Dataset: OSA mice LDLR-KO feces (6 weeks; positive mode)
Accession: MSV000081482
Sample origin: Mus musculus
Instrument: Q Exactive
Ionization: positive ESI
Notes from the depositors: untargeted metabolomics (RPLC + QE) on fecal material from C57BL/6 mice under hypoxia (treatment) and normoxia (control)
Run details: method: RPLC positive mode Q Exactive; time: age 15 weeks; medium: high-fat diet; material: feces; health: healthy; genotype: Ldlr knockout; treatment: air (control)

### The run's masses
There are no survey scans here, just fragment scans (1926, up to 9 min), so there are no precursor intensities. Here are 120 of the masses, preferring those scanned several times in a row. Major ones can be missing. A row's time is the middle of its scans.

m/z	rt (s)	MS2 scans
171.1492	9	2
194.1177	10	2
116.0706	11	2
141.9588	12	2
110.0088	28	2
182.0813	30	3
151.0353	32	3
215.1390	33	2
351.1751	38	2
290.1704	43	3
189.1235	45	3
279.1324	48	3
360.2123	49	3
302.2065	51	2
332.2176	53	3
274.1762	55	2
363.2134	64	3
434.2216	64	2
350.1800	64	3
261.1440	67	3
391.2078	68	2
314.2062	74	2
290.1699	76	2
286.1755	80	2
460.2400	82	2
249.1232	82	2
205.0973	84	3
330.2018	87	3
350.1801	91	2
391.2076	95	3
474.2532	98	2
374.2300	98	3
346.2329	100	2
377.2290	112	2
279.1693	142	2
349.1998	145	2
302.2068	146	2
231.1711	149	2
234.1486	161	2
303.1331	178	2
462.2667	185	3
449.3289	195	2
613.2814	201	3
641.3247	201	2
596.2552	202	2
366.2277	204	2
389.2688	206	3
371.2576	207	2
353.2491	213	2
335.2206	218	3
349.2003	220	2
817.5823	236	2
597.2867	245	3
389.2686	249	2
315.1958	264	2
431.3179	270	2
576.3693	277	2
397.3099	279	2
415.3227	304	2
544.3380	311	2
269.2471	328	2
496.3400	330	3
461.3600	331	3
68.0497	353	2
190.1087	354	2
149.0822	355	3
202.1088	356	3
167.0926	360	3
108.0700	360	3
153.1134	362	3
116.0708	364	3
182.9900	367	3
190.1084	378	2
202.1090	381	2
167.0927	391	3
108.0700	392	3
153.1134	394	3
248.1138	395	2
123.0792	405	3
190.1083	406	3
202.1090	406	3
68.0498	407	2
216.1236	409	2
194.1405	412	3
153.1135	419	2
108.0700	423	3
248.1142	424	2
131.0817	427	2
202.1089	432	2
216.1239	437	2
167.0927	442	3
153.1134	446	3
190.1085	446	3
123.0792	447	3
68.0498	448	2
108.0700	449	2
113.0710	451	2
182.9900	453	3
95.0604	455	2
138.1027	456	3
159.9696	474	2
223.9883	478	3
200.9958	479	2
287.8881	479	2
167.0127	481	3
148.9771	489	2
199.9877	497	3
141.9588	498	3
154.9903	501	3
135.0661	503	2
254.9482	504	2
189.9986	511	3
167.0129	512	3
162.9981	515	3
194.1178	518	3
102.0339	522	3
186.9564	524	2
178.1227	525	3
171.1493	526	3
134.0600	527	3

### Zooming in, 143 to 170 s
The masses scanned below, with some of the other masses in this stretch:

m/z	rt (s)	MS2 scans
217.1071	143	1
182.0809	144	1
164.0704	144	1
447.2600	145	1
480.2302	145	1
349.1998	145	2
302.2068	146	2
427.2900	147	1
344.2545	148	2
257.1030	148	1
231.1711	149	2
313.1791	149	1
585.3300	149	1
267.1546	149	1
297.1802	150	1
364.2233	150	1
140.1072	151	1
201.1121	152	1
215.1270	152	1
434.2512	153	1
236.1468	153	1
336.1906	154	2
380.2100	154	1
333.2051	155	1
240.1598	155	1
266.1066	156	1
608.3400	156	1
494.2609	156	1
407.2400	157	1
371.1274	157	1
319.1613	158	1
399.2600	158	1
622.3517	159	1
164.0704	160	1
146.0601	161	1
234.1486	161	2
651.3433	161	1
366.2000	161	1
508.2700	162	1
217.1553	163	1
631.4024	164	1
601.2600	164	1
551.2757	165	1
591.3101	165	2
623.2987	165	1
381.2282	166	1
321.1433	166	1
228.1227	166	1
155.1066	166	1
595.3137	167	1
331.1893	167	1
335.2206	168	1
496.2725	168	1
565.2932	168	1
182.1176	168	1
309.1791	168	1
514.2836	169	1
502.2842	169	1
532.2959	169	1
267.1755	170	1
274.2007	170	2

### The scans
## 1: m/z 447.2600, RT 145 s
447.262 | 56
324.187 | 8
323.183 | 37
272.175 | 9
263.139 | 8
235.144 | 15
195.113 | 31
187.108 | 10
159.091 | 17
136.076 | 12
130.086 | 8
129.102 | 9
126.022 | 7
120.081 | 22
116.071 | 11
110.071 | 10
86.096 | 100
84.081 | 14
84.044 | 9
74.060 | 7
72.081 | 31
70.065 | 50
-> Formula candidates: C23H35N4O5+ 0.09. Low-mass fragments fit 159.091 C10H11N2+, 120.081 C8H10N+, 116.071 C5H10NO2+, 86.096 C5H12N+, 84.081 C5H10N+, 84.044 C4H6NO+, 74.060 C3H8NO+, 72.081 C4H10N+, 70.065 C4H8N+.

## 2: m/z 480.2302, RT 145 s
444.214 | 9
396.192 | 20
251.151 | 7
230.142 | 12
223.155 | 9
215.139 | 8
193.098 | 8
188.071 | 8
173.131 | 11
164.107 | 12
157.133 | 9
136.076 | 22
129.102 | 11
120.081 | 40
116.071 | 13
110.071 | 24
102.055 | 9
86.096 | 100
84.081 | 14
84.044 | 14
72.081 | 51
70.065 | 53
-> Low-mass fragments fit 120.081 C8H10N+, 116.071 C5H10NO2+, 102.055 C4H8NO2+, 86.096 C5H12N+, 84.081 C5H10N+, 84.044 C4H6NO+, 72.081 C4H10N+, 70.065 C4H8N+.

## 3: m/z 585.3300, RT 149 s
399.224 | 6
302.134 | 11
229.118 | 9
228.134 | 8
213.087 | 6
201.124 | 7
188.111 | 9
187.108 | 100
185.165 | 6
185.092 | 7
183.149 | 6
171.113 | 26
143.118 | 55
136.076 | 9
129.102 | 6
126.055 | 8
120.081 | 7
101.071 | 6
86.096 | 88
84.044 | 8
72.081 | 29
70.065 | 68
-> Low-mass fragments fit 120.081 C8H10N+, 101.071 C4H9N2O+, 86.096 C5H12N+, 84.044 C4H6NO+, 72.081 C4H10N+, 70.065 C4H8N+.

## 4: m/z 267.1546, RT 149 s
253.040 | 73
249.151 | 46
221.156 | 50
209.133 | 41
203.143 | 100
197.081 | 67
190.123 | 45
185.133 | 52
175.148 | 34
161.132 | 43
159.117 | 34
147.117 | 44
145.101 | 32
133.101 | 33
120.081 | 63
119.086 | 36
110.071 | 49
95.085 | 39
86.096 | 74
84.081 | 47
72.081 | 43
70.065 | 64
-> Low-mass fragments fit 147.117 C11H15+, 133.101 C10H13+, 120.081 C8H10N+, 119.086 C9H11+, 86.096 C5H12N+, 84.081 C5H10N+, 72.081 C4H10N+, 70.065 C4H8N+.

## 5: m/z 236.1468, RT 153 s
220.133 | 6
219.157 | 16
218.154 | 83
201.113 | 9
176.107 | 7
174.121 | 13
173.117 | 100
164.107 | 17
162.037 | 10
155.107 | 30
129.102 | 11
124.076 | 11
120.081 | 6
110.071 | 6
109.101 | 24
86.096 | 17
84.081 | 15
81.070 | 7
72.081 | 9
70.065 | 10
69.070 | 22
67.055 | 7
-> Low-mass fragments fit 120.081 C8H10N+, 109.101 C8H13+, 86.096 C5H12N+, 84.081 C5H10N+, 81.070 C6H9+, 72.081 C4H10N+, 70.065 C4H8N+, 69.070 C5H9+, 67.055 C5H7+.

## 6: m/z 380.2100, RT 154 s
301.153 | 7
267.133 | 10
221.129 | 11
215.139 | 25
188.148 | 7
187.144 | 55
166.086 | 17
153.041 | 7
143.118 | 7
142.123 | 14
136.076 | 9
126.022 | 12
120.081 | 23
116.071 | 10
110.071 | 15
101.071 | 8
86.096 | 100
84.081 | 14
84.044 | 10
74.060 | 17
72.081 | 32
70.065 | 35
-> Low-mass fragments fit 120.081 C8H10N+, 116.071 C5H10NO2+, 101.071 C4H9N2O+, 86.096 C5H12N+, 84.081 C5H10N+, 84.044 C4H6NO+, 74.060 C3H8NO+, 72.081 C4H10N+, 70.065 C4H8N+.

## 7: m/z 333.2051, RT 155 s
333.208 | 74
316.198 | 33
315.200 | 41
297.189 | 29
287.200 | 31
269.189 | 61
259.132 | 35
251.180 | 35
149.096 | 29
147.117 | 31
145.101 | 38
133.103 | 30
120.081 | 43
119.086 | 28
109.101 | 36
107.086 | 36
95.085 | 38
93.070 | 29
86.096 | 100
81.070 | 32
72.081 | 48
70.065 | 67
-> Precursor loses CH2O2 to 287.200, CH2O2 + H2O to 269.189. Low-mass fragments fit 147.117 C11H15+, 145.101 C11H13+, 120.081 C8H10N+, 119.086 C9H11+, 109.101 C8H13+, 107.086 C8H11+, 95.085 C7H11+, 93.070 C7H9+, 86.096 C5H12N+, 81.070 C6H9+, 72.081 C4H10N+, 70.065 C4H8N+.

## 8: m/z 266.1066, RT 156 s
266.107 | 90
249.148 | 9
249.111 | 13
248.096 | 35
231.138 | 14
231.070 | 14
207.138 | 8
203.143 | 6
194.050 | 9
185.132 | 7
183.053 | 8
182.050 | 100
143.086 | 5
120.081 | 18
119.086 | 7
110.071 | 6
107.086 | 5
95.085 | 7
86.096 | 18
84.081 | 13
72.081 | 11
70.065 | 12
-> [M+H]+ of C11H15N5OS, probably CSc1nc(NCC=C(C)CO)c2[nH]cnc2n1. (p = 0.72). Likely class: Imidazopyrimidines.
Structure candidates for C11H15N5OS [M+H]+, most likely first: CSc1nc(NCC=C(C)CO)c2[nH]cnc2n1, p=72%; not listed, p=28%
Peak formulas, by exact mass: m/z 70.065 C4H8N+; m/z 72.081 C4H10N+; m/z 84.081 C5H10N+; m/z 86.096 C5H12N+; m/z 95.085 C7H11+; m/z 107.086 C8H11+; m/z 110.071 C5H8N3+; m/z 120.081 C8H10N+; m/z 182.050 C6H8N5S+; m/z 194.050 C7H8N5S+; m/z 231.070 C11H11N4S+; m/z 248.096 C11H14N5S+; m/z 266.107 precursor

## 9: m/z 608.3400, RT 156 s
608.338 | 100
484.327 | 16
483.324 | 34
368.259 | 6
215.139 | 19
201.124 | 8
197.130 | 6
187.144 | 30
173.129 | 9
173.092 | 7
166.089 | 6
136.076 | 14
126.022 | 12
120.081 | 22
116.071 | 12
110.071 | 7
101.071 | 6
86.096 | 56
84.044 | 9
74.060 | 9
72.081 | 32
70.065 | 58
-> Low-mass fragments fit 120.081 C8H10N+, 116.071 C5H10NO2+, 101.071 C4H9N2O+, 86.096 C5H12N+, 84.044 C4H6NO+, 74.060 C3H8NO+, 72.081 C4H10N+, 70.065 C4H8N+.

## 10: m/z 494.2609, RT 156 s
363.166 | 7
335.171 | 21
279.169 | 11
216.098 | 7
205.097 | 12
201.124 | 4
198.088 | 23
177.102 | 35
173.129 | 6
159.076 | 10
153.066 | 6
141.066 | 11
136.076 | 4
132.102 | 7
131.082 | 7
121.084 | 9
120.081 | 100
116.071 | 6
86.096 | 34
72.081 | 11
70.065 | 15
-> Tentative composition C23H36N5O7+. (p = 0.69).
Peak formulas, by exact mass: m/z 70.065 C4H8N+; m/z 72.081 C4H10N+; m/z 86.096 C5H12N+; m/z 116.071 C5H10NO2+; m/z 120.081 C8H10N+; m/z 131.082 C5H11N2O2+; m/z 132.102 C6H14NO2+; m/z 136.076 C8H10NO+; m/z 141.066 C6H9N2O2+; m/z 153.066 C7H9N2O2+; m/z 159.076 C6H11N2O3+; m/z 173.129 C8H17N2O2+; m/z 177.102 C10H13N2O+; m/z 198.088 C8H12N3O3+; m/z 201.124 C9H17N2O3+; m/z 205.097 C11H13N2O2+; m/z 216.098 C8H14N3O4+; m/z 279.169 C15H23N2O3+; m/z 335.171 C16H23N4O4+; m/z 363.166 C17H23N4O5+

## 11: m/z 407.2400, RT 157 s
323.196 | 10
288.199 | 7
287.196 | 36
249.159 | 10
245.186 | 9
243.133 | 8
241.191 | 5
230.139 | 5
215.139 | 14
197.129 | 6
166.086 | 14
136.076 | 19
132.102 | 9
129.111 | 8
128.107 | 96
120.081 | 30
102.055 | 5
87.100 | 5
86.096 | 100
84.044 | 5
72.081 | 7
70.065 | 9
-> Low-mass fragments fit 120.081 C8H10N+, 86.096 C5H12N+, 72.081 C4H10N+, 70.065 C4H8N+.

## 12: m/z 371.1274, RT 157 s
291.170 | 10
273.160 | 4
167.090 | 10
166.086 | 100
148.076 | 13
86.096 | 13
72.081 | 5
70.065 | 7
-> Formula candidates: C16H23N2O6S+ 0.22. Precursor loses SO3 to 291.170. Low-mass fragments fit 86.096 C5H12N+, 70.065 C4H8N+.

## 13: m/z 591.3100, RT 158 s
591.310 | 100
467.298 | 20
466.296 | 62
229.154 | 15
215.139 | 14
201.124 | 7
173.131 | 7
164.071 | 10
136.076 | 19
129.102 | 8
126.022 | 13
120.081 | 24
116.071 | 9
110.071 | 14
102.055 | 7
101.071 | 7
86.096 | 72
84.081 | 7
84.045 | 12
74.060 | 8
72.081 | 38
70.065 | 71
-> Formula candidates: C31H47N2O7S+ 0.08. Low-mass fragments fit 120.081 C8H10N+, 116.071 C5H10NO2+, 102.055 C4H8NO2+, 101.071 C4H9N2O+, 86.096 C5H12N+, 84.081 C5H10N+, 84.045 C4H6NO+, 74.060 C3H8NO+, 72.081 C4H10N+, 70.065 C4H8N+.

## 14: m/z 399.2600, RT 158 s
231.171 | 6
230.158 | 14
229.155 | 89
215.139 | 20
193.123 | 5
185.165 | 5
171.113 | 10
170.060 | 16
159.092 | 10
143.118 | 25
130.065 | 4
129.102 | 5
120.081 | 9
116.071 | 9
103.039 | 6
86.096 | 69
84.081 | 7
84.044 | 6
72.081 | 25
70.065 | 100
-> Tentatively CCC(C)C(NC(=O)C1CCCN1C(=O)C(NC(=O)C(C)N)C(C)C)C(=O)O or a related isomer (C19H34N4O5, [M+H]+). (p = 0.52).
Structure candidates for C19H34N4O5 [M+H]+, most likely first: CCC(C)C(NC(=O)C1CCCN1C(=O)C(NC(=O)C(C)N)C(C)C)C(=O)O, p=12%; CCC(C)C(NC(=O)C1CCCN1C(=O)C(C)NC(=O)C(N)C(C)C)C(=O)O (in silico), p=4%; not listed, p=84%
Peak formulas, by exact mass: m/z 70.065 C4H8N+; m/z 72.081 C4H10N+; m/z 84.044 C4H6NO+; m/z 84.081 C5H10N+; m/z 86.096 C5H12N+; m/z 103.039 C4H7O3+; m/z 116.071 C5H10NO2+; m/z 120.081 C8H10N+; m/z 129.102 C6H13N2O+; m/z 130.065 C9H8N+; m/z 143.118 C7H15N2O+; m/z 159.092 C10H11N2+; m/z 170.060 C11H8NO+; m/z 171.113 C8H15N2O2+; m/z 185.165 C10H21N2O+; m/z 193.123 C12H17O2+; m/z 215.139 C10H19N2O3+; m/z 229.155 C11H21N2O3+; m/z 231.171 C11H23N2O3+

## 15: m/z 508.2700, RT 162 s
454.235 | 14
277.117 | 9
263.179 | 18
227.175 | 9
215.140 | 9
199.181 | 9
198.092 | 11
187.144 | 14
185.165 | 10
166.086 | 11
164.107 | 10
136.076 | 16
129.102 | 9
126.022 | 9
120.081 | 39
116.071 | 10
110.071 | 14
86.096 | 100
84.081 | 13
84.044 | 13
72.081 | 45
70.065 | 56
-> Low-mass fragments fit 120.081 C8H10N+, 116.071 C5H10NO2+, 86.096 C5H12N+, 84.081 C5H10N+, 84.044 C4H6NO+, 72.081 C4H10N+, 70.065 C4H8N+.

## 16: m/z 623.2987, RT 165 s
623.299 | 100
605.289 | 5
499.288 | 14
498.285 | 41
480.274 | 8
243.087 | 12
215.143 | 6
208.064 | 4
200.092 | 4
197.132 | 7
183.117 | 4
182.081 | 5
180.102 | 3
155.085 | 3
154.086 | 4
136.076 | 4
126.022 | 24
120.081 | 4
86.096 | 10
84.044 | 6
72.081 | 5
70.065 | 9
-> Formula candidates: C31H47N2O9S+ 0.20. Precursor loses H2O to 605.289. Low-mass fragments fit 155.085 C12H11+, 120.081 C8H10N+, 86.096 C5H12N+, 84.044 C4H6NO+, 72.081 C4H10N+, 70.065 C4H8N+.

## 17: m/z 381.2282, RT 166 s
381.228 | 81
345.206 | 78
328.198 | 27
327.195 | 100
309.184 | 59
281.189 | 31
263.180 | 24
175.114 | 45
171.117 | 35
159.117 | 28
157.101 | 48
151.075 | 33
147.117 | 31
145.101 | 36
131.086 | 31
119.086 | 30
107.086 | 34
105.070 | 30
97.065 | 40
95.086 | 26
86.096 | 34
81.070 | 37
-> Formula candidates: C22H29N4O2+ 0.31. Precursor loses 2 H2O to 345.206. Low-mass fragments fit 171.117 C13H15+, 159.117 C12H15+, 157.101 C12H13+, 147.117 C11H15+, 145.101 C11H13+, 131.086 C10H11+, 119.086 C9H11+, 107.086 C8H11+, 105.070 C8H9+, 95.086 C7H11+, 86.096 C5H12N+, 81.070 C6H9+.

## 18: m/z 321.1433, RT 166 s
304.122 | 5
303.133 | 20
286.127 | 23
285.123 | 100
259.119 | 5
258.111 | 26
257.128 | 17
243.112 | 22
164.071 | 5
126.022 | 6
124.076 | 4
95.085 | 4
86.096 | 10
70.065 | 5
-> C16H21N2O5+; most likely C16H20N2O5 as [M+H]+. No structure assigned. (p = 0.87).
Peak formulas, by exact mass: m/z 70.065 C4H8N+; m/z 86.096 C5H12N+; m/z 95.085 C7H11+; m/z 124.076 C7H10NO+; m/z 164.071 C9H10NO2+; m/z 243.112 C14H15N2O2+; m/z 257.128 C15H17N2O2+; m/z 258.111 C15H16NO3+; m/z 285.123 C16H17N2O3+; m/z 303.133 C16H19N2O4+

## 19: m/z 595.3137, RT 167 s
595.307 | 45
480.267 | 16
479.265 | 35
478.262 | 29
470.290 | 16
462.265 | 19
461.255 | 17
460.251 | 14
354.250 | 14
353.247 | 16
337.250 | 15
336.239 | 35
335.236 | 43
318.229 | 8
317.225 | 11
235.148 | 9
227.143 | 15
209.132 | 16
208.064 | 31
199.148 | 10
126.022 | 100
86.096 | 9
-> Low-mass fragments fit 86.096 C5H12N+.

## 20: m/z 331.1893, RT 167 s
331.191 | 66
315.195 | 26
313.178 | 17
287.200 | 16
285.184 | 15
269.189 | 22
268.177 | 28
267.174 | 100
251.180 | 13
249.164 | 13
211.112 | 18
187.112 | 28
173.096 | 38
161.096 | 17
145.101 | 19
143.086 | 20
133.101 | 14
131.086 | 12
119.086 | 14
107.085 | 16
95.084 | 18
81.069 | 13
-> Precursor loses H2O to 313.178, CO2 to 287.200, CH2O2 to 285.184, CH2O2 + H2O to 267.174. Low-mass fragments fit 145.101 C11H13+, 143.086 C11H11+, 133.101 C10H13+, 131.086 C10H11+, 119.086 C9H11+, 107.085 C8H11+.

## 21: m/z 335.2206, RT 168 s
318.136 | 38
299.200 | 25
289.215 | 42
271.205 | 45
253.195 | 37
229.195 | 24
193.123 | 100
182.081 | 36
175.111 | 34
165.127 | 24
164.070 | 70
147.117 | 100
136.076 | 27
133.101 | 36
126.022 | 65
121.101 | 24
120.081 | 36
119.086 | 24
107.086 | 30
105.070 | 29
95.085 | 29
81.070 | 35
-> Precursor loses 2 H2O to 299.200, CH2O2 to 289.215, CH2O2 + H2O to 271.205. Low-mass fragments fit 147.117 C11H15+, 133.101 C10H13+, 121.101 C9H13+, 120.081 C8H10N+, 119.086 C9H11+, 107.086 C8H11+, 105.070 C8H9+, 95.085 C7H11+, 81.070 C6H9+.

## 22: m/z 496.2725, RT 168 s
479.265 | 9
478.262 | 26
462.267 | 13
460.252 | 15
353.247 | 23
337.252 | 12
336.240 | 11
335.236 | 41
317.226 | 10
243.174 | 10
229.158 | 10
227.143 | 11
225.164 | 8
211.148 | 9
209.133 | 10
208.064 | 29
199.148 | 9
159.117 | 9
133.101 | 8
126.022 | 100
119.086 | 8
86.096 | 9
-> The ion is C26H42NO6S+. (p = 1.00). Likely class: Steroids and steroid derivatives.
Peak formulas, by exact mass: m/z 86.096 C5H12N+; m/z 119.086 C9H11+; m/z 126.022 C2H8NO3S+; m/z 133.101 C10H13+; m/z 159.117 C12H15+; m/z 199.148 C15H19+; m/z 208.064 C7H14NO4S+; m/z 209.133 C16H17+; m/z 211.148 C16H19+; m/z 225.164 C17H21+; m/z 227.143 C16H19O+; m/z 229.158 C16H21O+; m/z 243.174 C17H23O+; m/z 317.226 C24H29+; m/z 335.236 C24H31O+; m/z 337.252 C24H33O+; m/z 353.247 C24H33O2+; m/z 460.252 C26H38NO4S+; m/z 478.262 C26H40NO5S+

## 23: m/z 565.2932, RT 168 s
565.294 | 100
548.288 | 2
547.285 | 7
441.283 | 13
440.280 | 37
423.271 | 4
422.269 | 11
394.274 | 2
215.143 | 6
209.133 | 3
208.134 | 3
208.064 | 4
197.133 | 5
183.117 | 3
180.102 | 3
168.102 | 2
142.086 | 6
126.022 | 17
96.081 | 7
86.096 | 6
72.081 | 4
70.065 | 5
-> Formula candidates: C29H45N2O7S+ 0.21. Precursor loses H2O to 547.285. Low-mass fragments fit 96.081 C6H10N+, 86.096 C5H12N+, 72.081 C4H10N+, 70.065 C4H8N+.

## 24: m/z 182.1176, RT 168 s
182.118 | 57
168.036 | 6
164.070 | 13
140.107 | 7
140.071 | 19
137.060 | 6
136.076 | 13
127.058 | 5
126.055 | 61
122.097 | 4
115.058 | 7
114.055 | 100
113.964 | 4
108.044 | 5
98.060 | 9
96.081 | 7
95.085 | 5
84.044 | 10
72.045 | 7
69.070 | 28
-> C10H16NO2+; most likely C10H15NO2 as [M+H]+. No structure assigned. (p = 0.90).
Peak formulas, by exact mass: m/z 69.070 C5H9+; m/z 72.045 C3H6NO+; m/z 84.044 C4H6NO+; m/z 95.085 C7H11+; m/z 96.081 C6H10N+; m/z 98.060 C5H8NO+; m/z 108.044 C6H6NO+; m/z 114.055 C5H8NO2+; m/z 122.097 C8H12N+; m/z 126.055 C6H8NO2+; m/z 136.076 C8H10NO+; m/z 137.060 C8H9O2+; m/z 140.071 C7H10NO2+; m/z 140.107 C8H14NO+; m/z 182.118 precursor

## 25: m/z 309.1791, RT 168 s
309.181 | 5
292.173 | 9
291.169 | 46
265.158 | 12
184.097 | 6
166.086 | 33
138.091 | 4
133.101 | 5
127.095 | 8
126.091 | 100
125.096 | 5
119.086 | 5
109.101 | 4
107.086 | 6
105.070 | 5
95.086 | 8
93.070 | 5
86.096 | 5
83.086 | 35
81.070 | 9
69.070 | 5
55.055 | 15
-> Tentative composition C16H25N2O4+. The call may need more than this one scan. (p = 0.60).
Peak formulas, by exact mass: m/z 55.055 C4H7+; m/z 69.070 C5H9+; m/z 81.070 C6H9+; m/z 83.086 C6H11+; m/z 86.096 C5H12N+; m/z 93.070 C7H9+; m/z 95.086 C7H11+; m/z 105.070 C8H9+; m/z 107.086 C8H11+; m/z 109.101 C8H13+; m/z 119.086 C9H11+; m/z 125.096 C8H13O+; m/z 126.091 C7H12NO+; m/z 133.101 C10H13+; m/z 138.091 C8H12NO+; m/z 166.086 C9H12NO2+; m/z 184.097 C9H14NO3+; m/z 291.169 C16H23N2O3+; m/z 309.181 precursor

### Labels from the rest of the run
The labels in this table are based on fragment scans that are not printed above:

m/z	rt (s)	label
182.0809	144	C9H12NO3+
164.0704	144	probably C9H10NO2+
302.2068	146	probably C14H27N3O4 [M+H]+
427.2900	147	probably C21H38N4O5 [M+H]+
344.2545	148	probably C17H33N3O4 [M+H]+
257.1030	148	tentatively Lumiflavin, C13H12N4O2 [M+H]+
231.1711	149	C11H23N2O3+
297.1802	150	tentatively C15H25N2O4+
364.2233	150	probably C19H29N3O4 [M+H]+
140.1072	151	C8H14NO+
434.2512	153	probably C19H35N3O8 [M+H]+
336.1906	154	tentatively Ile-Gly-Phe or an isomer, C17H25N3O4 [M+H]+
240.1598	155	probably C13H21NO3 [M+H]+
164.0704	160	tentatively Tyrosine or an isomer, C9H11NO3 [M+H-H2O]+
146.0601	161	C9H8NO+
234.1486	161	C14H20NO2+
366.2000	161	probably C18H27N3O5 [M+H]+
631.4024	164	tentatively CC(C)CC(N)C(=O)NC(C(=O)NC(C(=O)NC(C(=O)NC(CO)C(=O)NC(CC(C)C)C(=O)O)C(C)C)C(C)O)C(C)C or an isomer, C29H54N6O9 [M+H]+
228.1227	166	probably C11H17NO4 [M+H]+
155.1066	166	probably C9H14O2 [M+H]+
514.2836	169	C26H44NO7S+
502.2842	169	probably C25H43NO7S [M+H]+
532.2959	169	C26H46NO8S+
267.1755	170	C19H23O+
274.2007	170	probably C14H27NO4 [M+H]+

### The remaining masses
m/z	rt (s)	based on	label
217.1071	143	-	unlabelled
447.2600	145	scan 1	unlabelled
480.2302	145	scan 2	unlabelled
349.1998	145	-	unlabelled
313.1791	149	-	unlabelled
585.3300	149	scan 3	unlabelled
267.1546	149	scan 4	unlabelled
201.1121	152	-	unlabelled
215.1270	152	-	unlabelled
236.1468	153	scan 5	unlabelled
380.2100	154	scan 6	unlabelled
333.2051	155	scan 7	unlabelled
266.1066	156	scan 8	likely CSc1nc(NCC=C(C)CO)c2[nH]cnc2n1, C11H15N5OS [M+H]+
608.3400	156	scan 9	unlabelled
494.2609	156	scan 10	tentatively C23H36N5O7+
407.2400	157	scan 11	unlabelled
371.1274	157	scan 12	unlabelled
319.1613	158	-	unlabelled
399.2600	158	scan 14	tentatively CCC(C)C(NC(=O)C1CCCN1C(=O)C(NC(=O)C(C)N)C(C)C)C(=O)O or an isomer, C19H34N4O5 [M+H]+
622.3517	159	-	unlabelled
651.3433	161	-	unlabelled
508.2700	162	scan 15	unlabelled
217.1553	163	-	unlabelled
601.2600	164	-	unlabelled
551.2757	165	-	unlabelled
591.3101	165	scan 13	unlabelled
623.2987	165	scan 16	unlabelled
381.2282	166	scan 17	unlabelled
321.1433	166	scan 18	probably C16H20N2O5 [M+H]+
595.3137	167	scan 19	unlabelled
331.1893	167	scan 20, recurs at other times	unlabelled (perhaps background, or a peak's tail)
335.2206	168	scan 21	unlabelled
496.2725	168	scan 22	C26H42NO6S+
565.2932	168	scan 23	unlabelled
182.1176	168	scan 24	probably C10H15NO2 [M+H]+
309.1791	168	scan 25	tentatively C16H25N2O4+